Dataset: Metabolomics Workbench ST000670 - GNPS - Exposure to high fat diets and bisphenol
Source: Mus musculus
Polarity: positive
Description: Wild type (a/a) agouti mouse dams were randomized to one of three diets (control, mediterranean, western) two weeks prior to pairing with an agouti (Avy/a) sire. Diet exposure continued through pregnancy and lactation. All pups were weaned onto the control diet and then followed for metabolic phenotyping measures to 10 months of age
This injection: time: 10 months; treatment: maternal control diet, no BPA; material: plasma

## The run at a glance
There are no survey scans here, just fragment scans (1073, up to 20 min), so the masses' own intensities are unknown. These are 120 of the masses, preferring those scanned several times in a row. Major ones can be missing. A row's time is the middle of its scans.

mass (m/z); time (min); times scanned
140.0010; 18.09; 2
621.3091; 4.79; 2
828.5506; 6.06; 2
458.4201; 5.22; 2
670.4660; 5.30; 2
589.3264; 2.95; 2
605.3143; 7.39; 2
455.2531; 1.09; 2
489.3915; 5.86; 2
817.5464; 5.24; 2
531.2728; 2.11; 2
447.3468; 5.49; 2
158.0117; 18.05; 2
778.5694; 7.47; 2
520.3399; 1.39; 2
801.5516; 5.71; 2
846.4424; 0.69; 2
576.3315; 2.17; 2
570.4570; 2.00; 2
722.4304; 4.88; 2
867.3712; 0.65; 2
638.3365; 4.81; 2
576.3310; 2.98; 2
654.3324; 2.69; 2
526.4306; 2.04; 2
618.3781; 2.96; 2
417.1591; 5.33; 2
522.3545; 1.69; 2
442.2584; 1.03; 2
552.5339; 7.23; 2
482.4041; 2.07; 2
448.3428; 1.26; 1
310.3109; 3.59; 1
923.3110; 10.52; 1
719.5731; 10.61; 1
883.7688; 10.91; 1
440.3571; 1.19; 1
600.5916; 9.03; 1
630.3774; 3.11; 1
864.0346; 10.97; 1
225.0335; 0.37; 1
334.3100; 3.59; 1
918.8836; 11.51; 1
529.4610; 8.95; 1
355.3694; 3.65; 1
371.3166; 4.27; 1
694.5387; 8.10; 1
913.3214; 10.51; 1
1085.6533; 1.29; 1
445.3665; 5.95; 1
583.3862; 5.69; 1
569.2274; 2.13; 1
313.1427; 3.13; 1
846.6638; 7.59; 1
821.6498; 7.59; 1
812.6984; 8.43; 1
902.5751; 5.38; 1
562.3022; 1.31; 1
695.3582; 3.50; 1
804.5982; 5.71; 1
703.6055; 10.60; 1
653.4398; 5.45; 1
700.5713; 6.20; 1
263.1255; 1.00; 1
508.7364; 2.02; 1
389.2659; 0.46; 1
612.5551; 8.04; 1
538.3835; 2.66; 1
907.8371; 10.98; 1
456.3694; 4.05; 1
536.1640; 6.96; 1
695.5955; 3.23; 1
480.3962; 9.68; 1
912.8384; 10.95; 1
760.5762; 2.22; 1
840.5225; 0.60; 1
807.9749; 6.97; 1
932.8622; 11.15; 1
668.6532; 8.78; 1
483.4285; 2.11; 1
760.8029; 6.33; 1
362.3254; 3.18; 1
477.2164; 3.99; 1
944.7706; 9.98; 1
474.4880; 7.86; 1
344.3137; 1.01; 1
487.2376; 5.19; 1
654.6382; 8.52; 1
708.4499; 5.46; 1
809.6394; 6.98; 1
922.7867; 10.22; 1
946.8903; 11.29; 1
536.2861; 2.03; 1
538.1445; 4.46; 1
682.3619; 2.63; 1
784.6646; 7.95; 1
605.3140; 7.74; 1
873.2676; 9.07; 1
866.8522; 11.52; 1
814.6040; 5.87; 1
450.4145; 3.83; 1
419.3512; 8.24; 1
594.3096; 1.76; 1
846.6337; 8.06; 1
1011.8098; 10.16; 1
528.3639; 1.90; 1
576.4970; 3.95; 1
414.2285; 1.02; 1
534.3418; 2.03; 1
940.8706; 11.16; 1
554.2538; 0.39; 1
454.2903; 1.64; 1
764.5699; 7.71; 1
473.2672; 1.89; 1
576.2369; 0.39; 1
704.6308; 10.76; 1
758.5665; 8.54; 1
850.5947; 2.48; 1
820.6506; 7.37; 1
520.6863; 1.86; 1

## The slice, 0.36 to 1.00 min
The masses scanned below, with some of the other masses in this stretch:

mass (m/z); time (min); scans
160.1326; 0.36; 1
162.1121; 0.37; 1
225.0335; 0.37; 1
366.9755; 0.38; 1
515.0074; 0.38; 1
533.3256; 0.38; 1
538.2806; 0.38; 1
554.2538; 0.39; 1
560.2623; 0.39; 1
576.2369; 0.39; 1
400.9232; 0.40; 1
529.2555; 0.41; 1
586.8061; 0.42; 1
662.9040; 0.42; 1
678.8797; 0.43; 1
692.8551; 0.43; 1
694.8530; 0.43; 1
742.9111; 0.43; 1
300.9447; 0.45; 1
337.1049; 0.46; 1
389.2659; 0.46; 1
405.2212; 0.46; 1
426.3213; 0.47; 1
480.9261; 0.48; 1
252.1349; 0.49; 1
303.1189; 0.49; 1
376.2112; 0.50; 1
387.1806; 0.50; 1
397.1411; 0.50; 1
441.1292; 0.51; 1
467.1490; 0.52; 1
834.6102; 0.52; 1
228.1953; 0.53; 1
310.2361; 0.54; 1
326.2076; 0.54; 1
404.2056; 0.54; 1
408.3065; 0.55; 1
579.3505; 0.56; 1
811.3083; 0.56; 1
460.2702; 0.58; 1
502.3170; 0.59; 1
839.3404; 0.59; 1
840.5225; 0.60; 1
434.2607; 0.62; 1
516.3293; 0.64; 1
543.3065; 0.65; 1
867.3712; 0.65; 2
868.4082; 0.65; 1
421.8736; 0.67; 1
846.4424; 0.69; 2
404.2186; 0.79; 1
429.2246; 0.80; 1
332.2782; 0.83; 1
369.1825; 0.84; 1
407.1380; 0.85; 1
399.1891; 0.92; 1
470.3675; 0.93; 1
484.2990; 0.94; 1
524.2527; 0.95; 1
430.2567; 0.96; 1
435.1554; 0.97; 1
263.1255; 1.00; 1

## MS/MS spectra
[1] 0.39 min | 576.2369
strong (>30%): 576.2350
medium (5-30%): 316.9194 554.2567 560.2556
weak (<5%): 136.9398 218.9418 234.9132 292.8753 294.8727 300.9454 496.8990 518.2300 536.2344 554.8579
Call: The ion is C26H44KNNaO7S+. Another ion of the same compound would help confirm this.

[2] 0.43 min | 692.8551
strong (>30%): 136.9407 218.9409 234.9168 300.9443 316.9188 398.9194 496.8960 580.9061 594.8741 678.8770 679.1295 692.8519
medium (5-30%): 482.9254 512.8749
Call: Reads as inorganic or metal-containing ion. This scan alone may not settle the call. Estimated probability 0.74.

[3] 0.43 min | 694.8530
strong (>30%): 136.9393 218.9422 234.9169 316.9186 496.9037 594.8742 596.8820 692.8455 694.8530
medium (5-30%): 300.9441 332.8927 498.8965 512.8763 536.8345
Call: Reads as inorganic or metal-containing ion. Estimated probability 0.80.

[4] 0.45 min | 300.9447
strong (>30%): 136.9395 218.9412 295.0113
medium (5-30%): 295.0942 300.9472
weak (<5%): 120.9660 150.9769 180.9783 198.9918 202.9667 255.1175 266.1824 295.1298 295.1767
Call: Reads as inorganic or metal-containing ion. Estimated probability 0.80.

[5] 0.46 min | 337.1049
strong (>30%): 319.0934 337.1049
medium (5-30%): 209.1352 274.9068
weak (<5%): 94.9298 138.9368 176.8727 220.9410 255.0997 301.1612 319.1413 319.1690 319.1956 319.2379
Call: Precursor loses H2O to 319.0934. Tentative formulas, best first: C18H18NaO5+ 0.29.

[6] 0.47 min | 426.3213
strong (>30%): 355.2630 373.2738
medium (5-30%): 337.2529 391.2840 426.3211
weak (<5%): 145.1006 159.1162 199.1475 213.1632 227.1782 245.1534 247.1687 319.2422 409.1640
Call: C24H40O5, seen as [M+NH4]+. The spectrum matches cholic acid, CC(CCC(=O)O)C1CCC2C3C(O)CC4CC(O)CCC4(C)C3CC(O)C12C (MSI level 2). Belongs to Lipids and lipid-like molecules / Steroids and steroid derivatives.
Peak assignments: 426.3211: C24H44NO5+ (precursor) | 391.2840: C24H39O4+ | 373.2738: C24H37O3+ | 355.2630: C24H35O2+ | 337.2529: C24H33O+ | 227.1782: C17H23+ | 213.1632: C16H21+ | 199.1475: C15H19+ | 159.1162: C12H15+ | 145.1006: C11H13+

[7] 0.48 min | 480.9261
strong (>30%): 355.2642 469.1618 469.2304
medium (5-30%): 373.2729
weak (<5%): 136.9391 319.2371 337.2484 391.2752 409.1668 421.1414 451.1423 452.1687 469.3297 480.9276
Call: Reads as inorganic or metal-containing ion. This scan alone may not settle the call. Estimated probability 0.72.

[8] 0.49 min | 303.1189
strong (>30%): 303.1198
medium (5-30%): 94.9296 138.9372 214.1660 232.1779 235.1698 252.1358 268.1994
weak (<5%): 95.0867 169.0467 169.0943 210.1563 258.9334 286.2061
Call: Ion formula probably C15H20NaO5+. Another ion of the same compound would help confirm this.

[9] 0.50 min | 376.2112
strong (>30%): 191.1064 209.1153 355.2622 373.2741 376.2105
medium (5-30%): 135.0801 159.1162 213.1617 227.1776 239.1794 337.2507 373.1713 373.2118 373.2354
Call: The ion is C21H30NO5+. Some main peaks are unassigned, so the spectrum may be mixed.

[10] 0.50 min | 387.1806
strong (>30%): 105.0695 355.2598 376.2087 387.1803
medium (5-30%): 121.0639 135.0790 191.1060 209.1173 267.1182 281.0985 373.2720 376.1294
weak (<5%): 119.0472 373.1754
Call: [M+H]+ of C22H26O6; best candidate, uncertain: Cc1ccc(C2OC3COC(c4ccc(C)cc4)OC3C(C(O)CO)O2)cc1. Estimated probability 0.50.
Structure candidates for C22H26O6 [M+H]+, most likely first: Cc1ccc(C2OC3COC(c4ccc(C)cc4)OC3C(C(O)CO)O2)cc1 0.50 | Cc1ccc(C2OC3COC(c4ccccc4C)OC3C(C(O)CO)O2)cc1 0.05 | Cc1cccc(C2OC3COC(c4cccc(C)c4)OC3C(C(O)CO)O2)c1 0.04 | other 0.41
Peak assignments: 387.1803: C22H27O6+ (precursor) | 267.1182: C21H15+ | 209.1173: C12H17O3+ | 191.1060: C12H15O2+ | 121.0639: C8H9O+ | 105.0695: C8H9+

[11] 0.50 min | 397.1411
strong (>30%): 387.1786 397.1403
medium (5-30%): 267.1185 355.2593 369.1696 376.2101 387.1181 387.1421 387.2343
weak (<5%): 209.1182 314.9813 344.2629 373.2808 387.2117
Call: The ion is C21H26KO5+. Another ion of the same compound would help confirm this.

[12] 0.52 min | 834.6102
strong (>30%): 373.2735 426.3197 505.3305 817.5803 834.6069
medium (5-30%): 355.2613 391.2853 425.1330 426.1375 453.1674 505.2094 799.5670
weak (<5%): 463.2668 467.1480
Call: Comes out with scan 6, and the two masses fit one molecule, C24H40O5, as [M+NH4]+ there and [2M+NH4]+ here. The ion is then C48H84NO10+.
Peak assignments: 834.6069: C48H84NO10+ (precursor) | 817.5803: C48H81O10+ | 799.5670: C48H79O9+ | 426.3197: C24H44NO5+ | 426.1375: C19H24NO10+ | 391.2853: C24H39O4+ | 373.2735: C24H37O3+ | 355.2613: C24H35O2+

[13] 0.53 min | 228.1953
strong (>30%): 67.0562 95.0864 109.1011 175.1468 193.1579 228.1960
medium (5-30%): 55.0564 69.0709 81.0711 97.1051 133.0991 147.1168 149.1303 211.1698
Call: The ion is C13H26NO2+.

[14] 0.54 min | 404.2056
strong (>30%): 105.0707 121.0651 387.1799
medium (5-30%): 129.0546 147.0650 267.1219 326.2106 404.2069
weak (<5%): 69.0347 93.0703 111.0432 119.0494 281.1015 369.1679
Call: Comes out with scan 10, and the two masses fit one molecule, C22H26O6, as [M+H]+ there and [M+NH4]+ here. So this ion is probably C22H30NO6+.
Structure candidates for C22H26O6 [M+NH4]+, most likely first: Cc1ccc(C2OC3COC(c4ccc(C)cc4)OC3C(C(O)CO)O2)cc1 0.47 | Cc1cccc(C2OC3COC(c4cccc(C)c4)OC3C(C(O)CO)O2)c1 0.06 | Cc1ccccc1C1OC2COC(c3ccccc3C)OC2C(C(O)CO)O1 0.05 | Cc1ccc(C2OCC(C3OC(c4ccc(C)cc4)OC3C(O)CO)O2)cc1 0.04 | other 0.38
Peak assignments: 404.2069: C22H30NO6+ (precursor) | 387.1799: C22H27O6+ | 326.2106: C21H28NO2+ | 267.1219: C14H19O5+ | 147.0650: C6H11O4+ | 129.0546: C6H9O3+ | 121.0651: C8H9O+ | 105.0707: C8H9+

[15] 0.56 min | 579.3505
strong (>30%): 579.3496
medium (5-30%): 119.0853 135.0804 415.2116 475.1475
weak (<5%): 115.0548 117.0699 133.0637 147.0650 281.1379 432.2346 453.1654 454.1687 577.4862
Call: Fragments with one fitting formula: 119.0853 C9H11+, 117.0699 C9H9+.

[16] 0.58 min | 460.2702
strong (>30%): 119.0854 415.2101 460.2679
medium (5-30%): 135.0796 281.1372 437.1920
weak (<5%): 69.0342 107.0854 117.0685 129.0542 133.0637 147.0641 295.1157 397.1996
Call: Ion formula probably C26H38NO6+. Estimated probability 0.59.
Peak assignments: 460.2679: C26H38NO6+ (precursor) | 415.2101: C24H31O6+ | 281.1372: C15H21O5+ | 135.0796: C9H11O+ | 119.0854: C9H11+

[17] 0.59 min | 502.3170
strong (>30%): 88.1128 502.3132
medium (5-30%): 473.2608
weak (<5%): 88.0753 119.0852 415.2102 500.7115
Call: Fragments with one fitting formula: 88.1128 C5H14N+, 88.0753 C4H10NO+. Tentative formulas, best first: C29H44NO6+ 0.29.

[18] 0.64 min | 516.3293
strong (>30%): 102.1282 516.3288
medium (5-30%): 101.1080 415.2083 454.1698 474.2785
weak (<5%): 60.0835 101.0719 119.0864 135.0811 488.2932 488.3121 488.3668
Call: Fragments with one fitting formula: 102.1282 C6H16N+, 101.1080 C5H13N2+.

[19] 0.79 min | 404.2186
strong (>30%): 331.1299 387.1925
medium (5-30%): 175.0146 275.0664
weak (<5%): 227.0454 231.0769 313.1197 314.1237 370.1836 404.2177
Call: Reads as metal adduct ion. Estimated probability 0.57.

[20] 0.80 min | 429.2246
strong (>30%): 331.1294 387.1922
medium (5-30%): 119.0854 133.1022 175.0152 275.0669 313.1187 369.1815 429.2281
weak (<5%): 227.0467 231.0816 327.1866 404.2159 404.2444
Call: Ion formula probably C25H33O6+. This scan alone may not settle the call. Some main peaks are unassigned, so the spectrum may be mixed.

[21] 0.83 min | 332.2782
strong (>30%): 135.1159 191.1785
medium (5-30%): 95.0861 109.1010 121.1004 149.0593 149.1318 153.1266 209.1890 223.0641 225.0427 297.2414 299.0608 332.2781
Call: Ion C18H38NO4+, likely [M+NH4]+ of C18H34O4; structure open.

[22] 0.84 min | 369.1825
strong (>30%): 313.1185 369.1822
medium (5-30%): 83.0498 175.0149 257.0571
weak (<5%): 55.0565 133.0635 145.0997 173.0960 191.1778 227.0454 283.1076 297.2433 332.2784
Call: Ion formula probably C21H25N2O4+. Estimated probability 0.73.
Peak assignments: 369.1822: C21H25N2O4+ (precursor) | 313.1185: C17H17N2O4+ | 257.0571: C13H9N2O4+ | 83.0498: C5H7O+

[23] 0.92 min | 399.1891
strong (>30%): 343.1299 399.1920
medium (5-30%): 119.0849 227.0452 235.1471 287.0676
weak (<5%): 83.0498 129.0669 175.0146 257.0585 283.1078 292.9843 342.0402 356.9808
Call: Fragments with one fitting formula: 119.0849 C9H11+. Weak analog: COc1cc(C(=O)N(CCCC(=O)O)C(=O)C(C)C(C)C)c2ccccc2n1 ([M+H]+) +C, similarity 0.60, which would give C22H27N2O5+.

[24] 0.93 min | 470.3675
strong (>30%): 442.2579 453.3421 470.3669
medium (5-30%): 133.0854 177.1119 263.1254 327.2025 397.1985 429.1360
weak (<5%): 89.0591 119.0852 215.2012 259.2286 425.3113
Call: Ion formula probably C23H52NO8+. This spectrum alone may not be enough to confirm it.

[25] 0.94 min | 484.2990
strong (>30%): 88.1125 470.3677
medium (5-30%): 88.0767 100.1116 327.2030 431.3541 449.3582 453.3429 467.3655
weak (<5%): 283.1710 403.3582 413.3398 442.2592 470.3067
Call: Fragments with one fitting formula: 100.1116 C6H14N+, 88.1125 C5H14N+, 88.0767 C4H10NO+.

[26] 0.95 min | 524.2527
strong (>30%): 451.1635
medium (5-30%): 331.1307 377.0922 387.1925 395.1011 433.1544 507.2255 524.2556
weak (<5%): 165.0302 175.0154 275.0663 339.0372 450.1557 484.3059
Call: Unknown.

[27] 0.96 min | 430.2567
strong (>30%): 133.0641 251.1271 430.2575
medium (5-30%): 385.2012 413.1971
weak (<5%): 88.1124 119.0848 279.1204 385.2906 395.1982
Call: Tentative formulas, best first: C25H36NO5+ 0.16.

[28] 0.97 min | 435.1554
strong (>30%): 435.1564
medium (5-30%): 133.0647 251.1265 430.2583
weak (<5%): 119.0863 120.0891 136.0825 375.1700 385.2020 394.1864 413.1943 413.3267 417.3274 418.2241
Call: Ion formula probably C24H28KO5+. Another ion of the same compound would help confirm this. Estimated probability 0.72.
Peak assignments: 435.1564: C24H28KO5+ (precursor) | 251.1265: C14H19O4+ | 133.0647: C9H9O+ | 119.0863: C9H11+

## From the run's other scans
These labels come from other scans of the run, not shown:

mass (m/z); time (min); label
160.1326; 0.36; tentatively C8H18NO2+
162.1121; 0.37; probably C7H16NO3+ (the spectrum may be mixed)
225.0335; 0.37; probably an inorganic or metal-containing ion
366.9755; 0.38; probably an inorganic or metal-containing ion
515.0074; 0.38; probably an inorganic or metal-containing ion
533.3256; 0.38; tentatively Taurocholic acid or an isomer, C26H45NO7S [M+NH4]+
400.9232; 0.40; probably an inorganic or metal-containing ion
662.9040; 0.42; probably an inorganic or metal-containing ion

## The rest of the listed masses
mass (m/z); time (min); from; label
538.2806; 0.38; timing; probably [M+Na]+ of the molecule that gives 533.3256 (tentatively Taurocholic acid or an isomer)
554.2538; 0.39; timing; probably [M+K]+ of the molecule that gives 533.3256 (tentatively Taurocholic acid or an isomer)
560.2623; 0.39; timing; probably [M+2Na-H]+ of the molecule that gives 533.3256 (tentatively Taurocholic acid or an isomer)
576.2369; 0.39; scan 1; probably C26H44KNNaO7S+
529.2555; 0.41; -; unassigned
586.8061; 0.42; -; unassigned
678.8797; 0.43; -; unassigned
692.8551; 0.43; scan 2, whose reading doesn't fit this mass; unassigned
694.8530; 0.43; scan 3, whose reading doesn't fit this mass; unassigned
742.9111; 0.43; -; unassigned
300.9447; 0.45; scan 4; probably an inorganic or metal-containing ion
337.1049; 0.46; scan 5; unassigned
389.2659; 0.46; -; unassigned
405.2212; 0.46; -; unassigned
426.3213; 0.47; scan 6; putatively cholic acid, C24H40O5 [M+NH4]+
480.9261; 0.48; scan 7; probably an inorganic or metal-containing ion
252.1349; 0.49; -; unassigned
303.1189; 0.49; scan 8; tentatively C15H20NaO5+
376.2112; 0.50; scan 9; probably C21H30NO5+ (the spectrum may be mixed)
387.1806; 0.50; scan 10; tentatively Cc1ccc(C2OC3COC(c4ccc(C)cc4)OC3C(C(O)CO)O2)cc1, C22H26O6 [M+H]+
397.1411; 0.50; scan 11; probably C21H26KO5+
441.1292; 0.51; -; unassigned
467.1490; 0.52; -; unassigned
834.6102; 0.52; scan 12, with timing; probably [2M+NH4]+ of the molecule that gives 426.3213 (putatively cholic acid)
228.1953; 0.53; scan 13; probably C13H26NO2+
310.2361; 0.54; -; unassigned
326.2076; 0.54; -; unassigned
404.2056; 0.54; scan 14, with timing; probably [M+NH4]+ of the molecule that gives 387.1806 (C22H26O6)
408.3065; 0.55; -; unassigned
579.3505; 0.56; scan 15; unassigned
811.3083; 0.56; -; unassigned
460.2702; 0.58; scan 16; tentatively C26H38NO6+
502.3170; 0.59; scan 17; unassigned
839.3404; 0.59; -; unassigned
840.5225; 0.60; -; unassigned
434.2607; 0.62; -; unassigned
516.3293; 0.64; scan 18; unassigned
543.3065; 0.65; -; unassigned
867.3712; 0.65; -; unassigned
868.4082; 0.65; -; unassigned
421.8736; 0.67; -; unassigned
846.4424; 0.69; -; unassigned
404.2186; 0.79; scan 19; probably a metal adduct ion
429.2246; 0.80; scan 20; tentatively C25H33O6+ (the spectrum may be mixed)
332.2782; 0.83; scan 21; probably C18H34O4 [M+NH4]+
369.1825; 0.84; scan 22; tentatively C21H25N2O4+
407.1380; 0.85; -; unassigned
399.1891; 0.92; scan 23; unassigned
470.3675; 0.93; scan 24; tentatively C23H52NO8+
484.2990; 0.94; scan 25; unassigned
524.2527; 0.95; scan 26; unassigned
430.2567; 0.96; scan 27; unassigned
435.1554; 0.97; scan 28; tentatively C24H28KO5+
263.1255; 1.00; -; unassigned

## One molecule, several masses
- At 0.38 min, 4 masses probably come from one molecule, tentatively Taurocholic acid or an isomer (C26H45NO7S): 533.3256 [M+NH4]+, 538.2806 [M+Na]+, 554.2538 [M+K]+ and 560.2623 [M+2Na-H]+.
- At 0.47 min, 2 masses probably come from one molecule, putatively cholic acid (C24H40O5): 426.3213 [M+NH4]+ and 834.6102 [2M+NH4]+.
- At 0.50 min, 2 masses probably come from one molecule, tentatively Cc1ccc(C2OC3COC(c4ccc(C)cc4)OC3C(C(O)CO)O2)cc1 (C22H26O6): 387.1806 [M+H]+ and 404.2056 [M+NH4]+.